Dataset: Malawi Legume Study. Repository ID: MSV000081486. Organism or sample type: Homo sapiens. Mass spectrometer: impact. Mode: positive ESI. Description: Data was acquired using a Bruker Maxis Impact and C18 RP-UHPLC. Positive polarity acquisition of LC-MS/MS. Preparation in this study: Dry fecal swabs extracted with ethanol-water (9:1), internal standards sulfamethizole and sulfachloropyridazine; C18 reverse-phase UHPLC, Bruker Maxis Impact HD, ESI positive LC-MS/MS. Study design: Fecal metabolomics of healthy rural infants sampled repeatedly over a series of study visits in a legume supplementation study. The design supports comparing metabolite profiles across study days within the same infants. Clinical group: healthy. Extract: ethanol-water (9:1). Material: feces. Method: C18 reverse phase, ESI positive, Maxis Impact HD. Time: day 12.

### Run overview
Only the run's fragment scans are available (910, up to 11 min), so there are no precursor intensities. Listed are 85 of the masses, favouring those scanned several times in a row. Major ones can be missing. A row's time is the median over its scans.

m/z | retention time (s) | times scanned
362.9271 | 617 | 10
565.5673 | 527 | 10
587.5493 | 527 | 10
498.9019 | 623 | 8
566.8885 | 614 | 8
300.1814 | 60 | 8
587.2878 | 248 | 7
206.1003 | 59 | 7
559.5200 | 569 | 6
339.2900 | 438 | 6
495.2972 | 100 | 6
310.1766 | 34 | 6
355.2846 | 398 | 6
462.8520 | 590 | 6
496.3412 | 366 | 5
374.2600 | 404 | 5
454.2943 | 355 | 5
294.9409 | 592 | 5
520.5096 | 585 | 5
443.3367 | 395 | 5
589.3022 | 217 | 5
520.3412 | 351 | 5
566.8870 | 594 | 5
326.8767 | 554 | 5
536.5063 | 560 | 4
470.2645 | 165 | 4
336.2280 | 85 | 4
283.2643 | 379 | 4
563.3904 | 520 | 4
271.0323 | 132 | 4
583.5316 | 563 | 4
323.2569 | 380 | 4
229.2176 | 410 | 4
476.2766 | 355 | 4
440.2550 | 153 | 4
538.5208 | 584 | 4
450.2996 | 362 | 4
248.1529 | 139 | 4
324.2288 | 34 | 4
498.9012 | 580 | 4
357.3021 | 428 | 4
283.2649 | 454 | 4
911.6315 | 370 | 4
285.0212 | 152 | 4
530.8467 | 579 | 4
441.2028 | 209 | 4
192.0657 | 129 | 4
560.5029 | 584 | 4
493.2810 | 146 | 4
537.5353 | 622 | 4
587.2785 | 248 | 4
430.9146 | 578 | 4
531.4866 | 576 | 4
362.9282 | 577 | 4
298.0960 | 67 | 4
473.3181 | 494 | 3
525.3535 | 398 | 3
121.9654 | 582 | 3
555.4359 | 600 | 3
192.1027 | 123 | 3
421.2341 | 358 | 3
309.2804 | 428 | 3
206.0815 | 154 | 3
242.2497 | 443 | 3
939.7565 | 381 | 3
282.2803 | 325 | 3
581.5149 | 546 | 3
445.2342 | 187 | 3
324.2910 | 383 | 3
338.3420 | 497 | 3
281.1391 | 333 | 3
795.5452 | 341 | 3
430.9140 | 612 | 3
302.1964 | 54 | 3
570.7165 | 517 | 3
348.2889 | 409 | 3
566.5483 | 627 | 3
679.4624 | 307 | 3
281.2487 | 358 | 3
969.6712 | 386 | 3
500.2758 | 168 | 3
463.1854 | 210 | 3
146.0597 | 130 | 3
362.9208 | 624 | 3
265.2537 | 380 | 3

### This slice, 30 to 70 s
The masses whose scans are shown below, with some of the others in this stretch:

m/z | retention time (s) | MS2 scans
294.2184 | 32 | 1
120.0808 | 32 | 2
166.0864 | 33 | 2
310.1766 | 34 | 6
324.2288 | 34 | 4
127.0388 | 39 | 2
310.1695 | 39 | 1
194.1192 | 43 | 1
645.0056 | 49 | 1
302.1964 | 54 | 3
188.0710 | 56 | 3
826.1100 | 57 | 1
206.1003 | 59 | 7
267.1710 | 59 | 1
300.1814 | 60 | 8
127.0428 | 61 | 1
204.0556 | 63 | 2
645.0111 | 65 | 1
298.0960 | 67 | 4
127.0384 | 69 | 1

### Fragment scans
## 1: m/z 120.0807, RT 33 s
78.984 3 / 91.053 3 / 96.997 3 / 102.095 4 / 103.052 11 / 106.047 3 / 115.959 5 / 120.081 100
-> Best ion formula, uncertain: C8H10N+.

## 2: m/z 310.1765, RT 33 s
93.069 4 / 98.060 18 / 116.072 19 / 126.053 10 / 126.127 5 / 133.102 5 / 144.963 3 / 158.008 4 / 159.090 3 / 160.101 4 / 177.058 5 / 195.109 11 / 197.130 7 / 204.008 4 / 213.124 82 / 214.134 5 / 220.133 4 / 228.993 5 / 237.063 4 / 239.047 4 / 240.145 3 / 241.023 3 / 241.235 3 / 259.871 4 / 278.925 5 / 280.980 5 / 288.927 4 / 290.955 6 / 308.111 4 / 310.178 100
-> Best ion formula, uncertain: C15H24N3O4+. Estimated probability 0.56.
Peak formulas, by exact mass:
- m/z 310.178 precursor
- m/z 220.133 C13H18NO2+ loss of C2H6N2O2
- m/z 214.134 C13H16N3+
- m/z 213.124 C10H17N2O3+ loss of C5H7NO
- m/z 197.130 C10H17N2O2+
- m/z 133.102 C10H13+
- m/z 126.127 C8H16N+
- m/z 116.072 C5H10NO2+
- m/z 98.060 C5H8NO+
- m/z 93.069 C7H9+

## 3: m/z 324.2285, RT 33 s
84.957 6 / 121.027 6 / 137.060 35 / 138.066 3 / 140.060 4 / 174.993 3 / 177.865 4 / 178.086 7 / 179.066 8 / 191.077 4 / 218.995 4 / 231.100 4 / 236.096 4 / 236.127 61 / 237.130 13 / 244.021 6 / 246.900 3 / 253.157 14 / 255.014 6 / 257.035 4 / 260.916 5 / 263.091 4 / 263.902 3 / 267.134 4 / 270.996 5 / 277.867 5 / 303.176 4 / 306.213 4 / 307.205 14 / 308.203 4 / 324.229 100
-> Ion C17H30N3O3+, likely [M+H]+ of C17H29N3O3; structure open. Estimated probability 0.80.
Peak formulas, by exact mass:
- m/z 324.229 precursor
- m/z 236.127 C13H18NO3+ loss of C4H12N2
- m/z 178.086 C10H12NO2+
- m/z 137.060 C8H9O2+

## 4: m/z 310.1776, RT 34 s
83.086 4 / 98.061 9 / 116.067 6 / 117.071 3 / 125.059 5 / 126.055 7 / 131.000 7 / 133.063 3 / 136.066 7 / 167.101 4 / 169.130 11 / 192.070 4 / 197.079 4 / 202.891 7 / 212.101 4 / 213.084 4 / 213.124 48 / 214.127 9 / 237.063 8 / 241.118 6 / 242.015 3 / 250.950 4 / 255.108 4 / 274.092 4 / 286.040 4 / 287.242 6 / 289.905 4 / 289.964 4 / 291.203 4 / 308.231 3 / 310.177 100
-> Ion C15H24N3O4+, likely [M+H]+ of C15H23N3O4; structure open. This scan alone may not settle the call. Estimated probability 0.72.
Peak formulas, by exact mass:
- m/z 310.177 precursor
- m/z 241.118 C11H17N2O4+ loss of C4H7N
- m/z 213.124 C10H17N2O3+ loss of C5H7NO
- m/z 126.055 C6H8NO2+
- m/z 125.059 C7H9O2+
- m/z 117.071 C9H9+
- m/z 98.061 C5H8NO+
- m/z 83.086 C6H11+
Structure candidates for C15H23N3O4 [M+H]+, most likely first:
- Pro-Pro-Pro, O=C(O)C1CCCN1C(=O)C1CCCN1C(=O)C1CCCN1: 16%
- none of these: 84%

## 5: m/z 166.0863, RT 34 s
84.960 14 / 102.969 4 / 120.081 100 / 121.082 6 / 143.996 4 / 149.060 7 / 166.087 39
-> [M+H]+ of C9H11NO2, probably Phenylalanine, NC(Cc1ccccc1)C(=O)O. This scan alone may not settle the call. Estimated probability 0.83.
Peak formulas, by exact mass:
- m/z 166.087 precursor
- m/z 149.060 C9H9O2+ loss of NH3
- m/z 120.081 C8H10N+ phenylalanine immonium
Structure candidates for C9H11NO2 [M+H]+, most likely first:
- Phenylalanine, NC(Cc1ccccc1)C(=O)O: 83%
- none of these: 17%

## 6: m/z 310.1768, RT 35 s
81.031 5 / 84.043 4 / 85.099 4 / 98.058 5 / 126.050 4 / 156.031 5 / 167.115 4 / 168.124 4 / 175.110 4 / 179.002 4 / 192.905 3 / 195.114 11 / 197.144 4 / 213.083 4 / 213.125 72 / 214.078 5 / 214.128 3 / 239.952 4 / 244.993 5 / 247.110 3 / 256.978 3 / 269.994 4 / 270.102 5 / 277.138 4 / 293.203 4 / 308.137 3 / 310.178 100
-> Best ion formula, uncertain: C15H24N3O4+. Estimated probability 0.55.
Peak formulas, by exact mass:
- m/z 310.178 precursor
- m/z 247.110 C13H15N2O3+
- m/z 213.125 C10H17N2O3+ loss of C5H7NO
- m/z 195.114 C10H15N2O2+
- m/z 84.043 C4H6NO+
Structure candidates for C15H23N3O4 [M+H]+, most likely first:
- Pro-Pro-Pro, O=C(O)C1CCCN1C(=O)C1CCCN1C(=O)C1CCCN1: 39%
- none of these: 61%

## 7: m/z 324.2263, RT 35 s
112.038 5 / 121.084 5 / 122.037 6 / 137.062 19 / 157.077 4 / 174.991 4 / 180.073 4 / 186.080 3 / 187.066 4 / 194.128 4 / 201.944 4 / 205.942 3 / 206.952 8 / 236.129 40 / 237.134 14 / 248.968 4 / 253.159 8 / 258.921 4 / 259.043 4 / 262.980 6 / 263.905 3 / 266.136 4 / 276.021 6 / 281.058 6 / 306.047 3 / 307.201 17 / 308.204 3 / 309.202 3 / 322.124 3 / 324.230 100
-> Best ion formula, uncertain: C17H30N3O3+. This scan alone may not settle the call.

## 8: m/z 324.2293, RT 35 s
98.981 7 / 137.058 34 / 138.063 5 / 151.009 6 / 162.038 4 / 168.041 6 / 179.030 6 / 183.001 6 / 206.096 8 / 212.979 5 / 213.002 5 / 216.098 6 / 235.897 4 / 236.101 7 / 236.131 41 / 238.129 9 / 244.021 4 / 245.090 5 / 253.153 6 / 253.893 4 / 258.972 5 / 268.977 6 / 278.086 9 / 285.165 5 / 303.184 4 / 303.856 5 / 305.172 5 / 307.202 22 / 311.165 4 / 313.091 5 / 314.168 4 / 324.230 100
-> Best ion formula, uncertain: C17H30N3O3+. This scan alone may not settle the call.

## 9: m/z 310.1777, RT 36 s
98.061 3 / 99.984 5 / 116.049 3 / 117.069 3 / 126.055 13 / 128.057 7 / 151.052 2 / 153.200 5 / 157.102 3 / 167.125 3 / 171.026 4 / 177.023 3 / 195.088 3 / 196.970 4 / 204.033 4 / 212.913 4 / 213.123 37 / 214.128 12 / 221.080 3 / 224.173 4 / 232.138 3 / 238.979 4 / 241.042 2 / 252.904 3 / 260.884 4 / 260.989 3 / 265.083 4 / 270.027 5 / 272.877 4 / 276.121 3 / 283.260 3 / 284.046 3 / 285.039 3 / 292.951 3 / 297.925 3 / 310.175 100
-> Ion C15H24N3O4+, likely [M+H]+ of C15H23N3O4; structure open. This scan alone may not settle the call. Estimated probability 0.75.
Peak formulas, by exact mass:
- m/z 310.175 precursor
- m/z 221.080 C12H13O4+ loss of C3H11N3
- m/z 213.123 C10H17N2O3+ loss of C5H7NO
- m/z 157.102 C12H13+
- m/z 151.052 C7H7N2O2+
- m/z 126.055 C6H8NO2+
- m/z 117.069 C9H9+
- m/z 116.049 C8H6N+
- m/z 98.061 C5H8NO+
Structure candidates for C15H23N3O4 [M+H]+, most likely first:
- Pro-Pro-Pro, O=C(O)C1CCCN1C(=O)C1CCCN1C(=O)C1CCCN1: 16%
- none of these: 84%

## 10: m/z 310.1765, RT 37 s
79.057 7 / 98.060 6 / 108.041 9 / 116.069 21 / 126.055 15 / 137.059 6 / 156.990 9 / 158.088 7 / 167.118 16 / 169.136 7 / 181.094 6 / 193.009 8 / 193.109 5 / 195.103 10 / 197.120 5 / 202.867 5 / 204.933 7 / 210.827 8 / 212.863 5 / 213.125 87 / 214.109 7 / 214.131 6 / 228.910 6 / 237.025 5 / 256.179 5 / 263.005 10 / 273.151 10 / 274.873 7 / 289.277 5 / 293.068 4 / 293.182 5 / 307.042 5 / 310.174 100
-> Ion C15H24N3O4+, likely [M+H]+ of C15H23N3O4; structure open. Estimated probability 0.75.
Peak formulas, by exact mass:
- m/z 310.174 precursor
- m/z 214.109 C10H16NO4+ loss of C5H8N2
- m/z 213.125 C10H17N2O3+ loss of C5H7NO
- m/z 167.118 C9H15N2O+
- m/z 137.059 C8H9O2+
- m/z 126.055 C6H8NO2+
- m/z 98.060 C5H8NO+
Structure candidates for C15H23N3O4 [M+H]+, most likely first:
- Pro-Pro-Pro, O=C(O)C1CCCN1C(=O)C1CCCN1C(=O)C1CCCN1: 39%
- CC(O)C1C(=O)N2CCCC2C(=O)N2CCCC2C(=O)N1C (in silico): 4%
- none of these: 57%

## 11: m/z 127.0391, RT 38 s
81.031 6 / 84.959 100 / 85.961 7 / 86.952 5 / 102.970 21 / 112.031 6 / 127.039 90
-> Best ion formula, uncertain: C6H7O3+. This spectrum alone may not be enough to confirm it. Some main peaks are unassigned, so the spectrum may be mixed.

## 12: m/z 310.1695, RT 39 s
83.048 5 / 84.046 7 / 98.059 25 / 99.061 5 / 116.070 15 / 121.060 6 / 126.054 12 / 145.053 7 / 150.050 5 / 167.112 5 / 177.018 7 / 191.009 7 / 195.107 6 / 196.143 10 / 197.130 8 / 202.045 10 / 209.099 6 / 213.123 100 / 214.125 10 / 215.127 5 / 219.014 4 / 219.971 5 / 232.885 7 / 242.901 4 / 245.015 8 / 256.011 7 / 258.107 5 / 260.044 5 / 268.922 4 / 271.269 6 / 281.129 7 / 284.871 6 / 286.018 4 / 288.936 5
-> By mass alone: 116.070 C5H10NO2+, 84.046 C4H6NO+.

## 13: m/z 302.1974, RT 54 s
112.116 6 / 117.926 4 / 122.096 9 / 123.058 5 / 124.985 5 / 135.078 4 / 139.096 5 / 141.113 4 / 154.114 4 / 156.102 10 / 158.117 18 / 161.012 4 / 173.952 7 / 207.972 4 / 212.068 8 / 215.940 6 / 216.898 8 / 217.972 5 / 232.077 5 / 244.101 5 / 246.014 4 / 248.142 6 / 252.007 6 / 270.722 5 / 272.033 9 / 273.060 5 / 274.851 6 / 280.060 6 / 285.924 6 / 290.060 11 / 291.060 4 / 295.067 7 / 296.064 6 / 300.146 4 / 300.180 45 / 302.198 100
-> Formula candidates: C15H28NO5+ 0.13.

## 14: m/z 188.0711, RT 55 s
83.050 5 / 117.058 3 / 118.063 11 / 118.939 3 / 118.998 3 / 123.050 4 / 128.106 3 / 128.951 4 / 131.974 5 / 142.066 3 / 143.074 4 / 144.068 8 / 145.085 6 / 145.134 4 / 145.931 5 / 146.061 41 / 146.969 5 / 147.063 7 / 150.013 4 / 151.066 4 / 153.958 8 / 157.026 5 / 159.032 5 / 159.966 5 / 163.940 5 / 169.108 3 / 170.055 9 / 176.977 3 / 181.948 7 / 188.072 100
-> Ion formula C11H10NO2+; adduct and structure open.

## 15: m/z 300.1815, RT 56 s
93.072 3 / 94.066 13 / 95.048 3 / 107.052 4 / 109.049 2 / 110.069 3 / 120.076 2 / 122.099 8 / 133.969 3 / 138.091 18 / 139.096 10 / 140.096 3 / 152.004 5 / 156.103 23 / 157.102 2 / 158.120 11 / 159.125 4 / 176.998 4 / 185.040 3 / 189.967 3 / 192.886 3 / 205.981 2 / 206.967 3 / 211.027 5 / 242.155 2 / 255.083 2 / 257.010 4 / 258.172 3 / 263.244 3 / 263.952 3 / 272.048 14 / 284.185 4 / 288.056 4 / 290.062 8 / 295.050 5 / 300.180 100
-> Ion formula C15H26NO5+; adduct and structure open.

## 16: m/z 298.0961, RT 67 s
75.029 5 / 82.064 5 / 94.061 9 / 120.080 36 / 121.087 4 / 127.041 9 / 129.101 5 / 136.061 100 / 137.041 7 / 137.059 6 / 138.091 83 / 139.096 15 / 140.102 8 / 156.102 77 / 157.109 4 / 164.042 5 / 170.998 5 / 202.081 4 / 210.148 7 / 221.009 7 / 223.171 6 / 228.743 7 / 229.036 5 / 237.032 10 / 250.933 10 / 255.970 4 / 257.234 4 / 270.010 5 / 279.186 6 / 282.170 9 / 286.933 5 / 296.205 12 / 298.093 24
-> [M+H]+ of C11H15N5O3S; best candidate, uncertain: 5'-methylthioadenosine, CSCC1OC(n2cnc3c(N)ncnc32)C(O)C1O. This scan alone may not settle the call. Estimated probability 0.56.
Peak formulas, by exact mass:
- m/z 237.032 C10H9N2O3S+ loss of CH7N3
- m/z 157.109 C6H13N4O+
- m/z 156.102 C8H14NO2+
- m/z 138.091 C8H12NO+
- m/z 137.059 C8H9O2+
- m/z 136.061 C5H6N5+
- m/z 121.087 C5H13O3+
- m/z 120.080 C8H10N+
- m/z 82.064 C5H8N+
Structure candidates for C11H15N5O3S [M+H]+, most likely first:
- 5'-methylthioadenosine, CSCC1OC(n2cnc3c(N)ncnc32)C(O)C1O: 56%
- CSC1C(O)C(CO)OC1n1cnc2c(N)ncnc21: 3%
- CC1(n2cnc3c(N)ncnc32)OC(CO)C(O)C1S: 3%
- none of these: 38%

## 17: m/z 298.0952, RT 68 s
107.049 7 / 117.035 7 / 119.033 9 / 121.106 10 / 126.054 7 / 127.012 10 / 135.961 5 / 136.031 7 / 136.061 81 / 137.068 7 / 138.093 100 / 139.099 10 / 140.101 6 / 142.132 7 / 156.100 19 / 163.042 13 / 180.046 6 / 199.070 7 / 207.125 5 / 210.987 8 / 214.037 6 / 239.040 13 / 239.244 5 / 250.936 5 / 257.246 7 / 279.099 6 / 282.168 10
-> Tentatively 5'-methylthioadenosine, CSCC1OC(n2cnc3c(N)ncnc32)C(O)C1O or a related isomer (C11H15N5O3S, [M+H]+). This scan alone may not settle the call. Estimated probability 0.50.
Peak formulas, by exact mass:
- m/z 207.125 C10H15N4O+ loss of CHNO2S
- m/z 163.042 C6H11O3S+
- m/z 138.093 C8H12NO+
- m/z 136.061 C5H6N5+
- m/z 107.049 C7H7O+
Structure candidates for C11H15N5O3S [M+H]+, most likely first:
- 5'-methylthioadenosine, CSCC1OC(n2cnc3c(N)ncnc32)C(O)C1O: 21%
- CSC1C(O)C(CO)OC1n1cnc2c(N)ncnc21: 7%
- 2-(6-aminopurin-9-yl)-5-(2-sulfanylethyl)oxolane-3,4-diol, Nc1ncnc2c1ncn2C1OC(CCS)C(O)C1O: 3%
- none of these: 69%

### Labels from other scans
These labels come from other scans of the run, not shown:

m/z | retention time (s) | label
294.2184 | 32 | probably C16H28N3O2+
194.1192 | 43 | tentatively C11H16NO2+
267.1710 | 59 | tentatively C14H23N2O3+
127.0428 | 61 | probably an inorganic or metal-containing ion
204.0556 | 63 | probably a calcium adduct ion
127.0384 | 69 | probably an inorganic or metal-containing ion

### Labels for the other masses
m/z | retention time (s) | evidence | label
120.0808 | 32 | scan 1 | tentatively C8H10N+
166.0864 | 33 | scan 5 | likely Phenylalanine, C9H11NO2 [M+H]+
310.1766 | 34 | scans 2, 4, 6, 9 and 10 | probably C15H23N3O4 [M+H]+
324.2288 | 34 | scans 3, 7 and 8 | probably C17H29N3O3 [M+H]+
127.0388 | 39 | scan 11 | tentatively C6H7O3+ (the spectrum may be mixed)
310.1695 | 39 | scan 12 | unknown
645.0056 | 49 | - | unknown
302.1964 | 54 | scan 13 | unknown
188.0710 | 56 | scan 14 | probably C11H10NO2+
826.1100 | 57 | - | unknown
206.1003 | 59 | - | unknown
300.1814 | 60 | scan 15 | probably C15H26NO5+
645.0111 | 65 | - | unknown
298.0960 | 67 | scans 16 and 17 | tentatively 5'-methylthioadenosine, C11H15N5O3S [M+H]+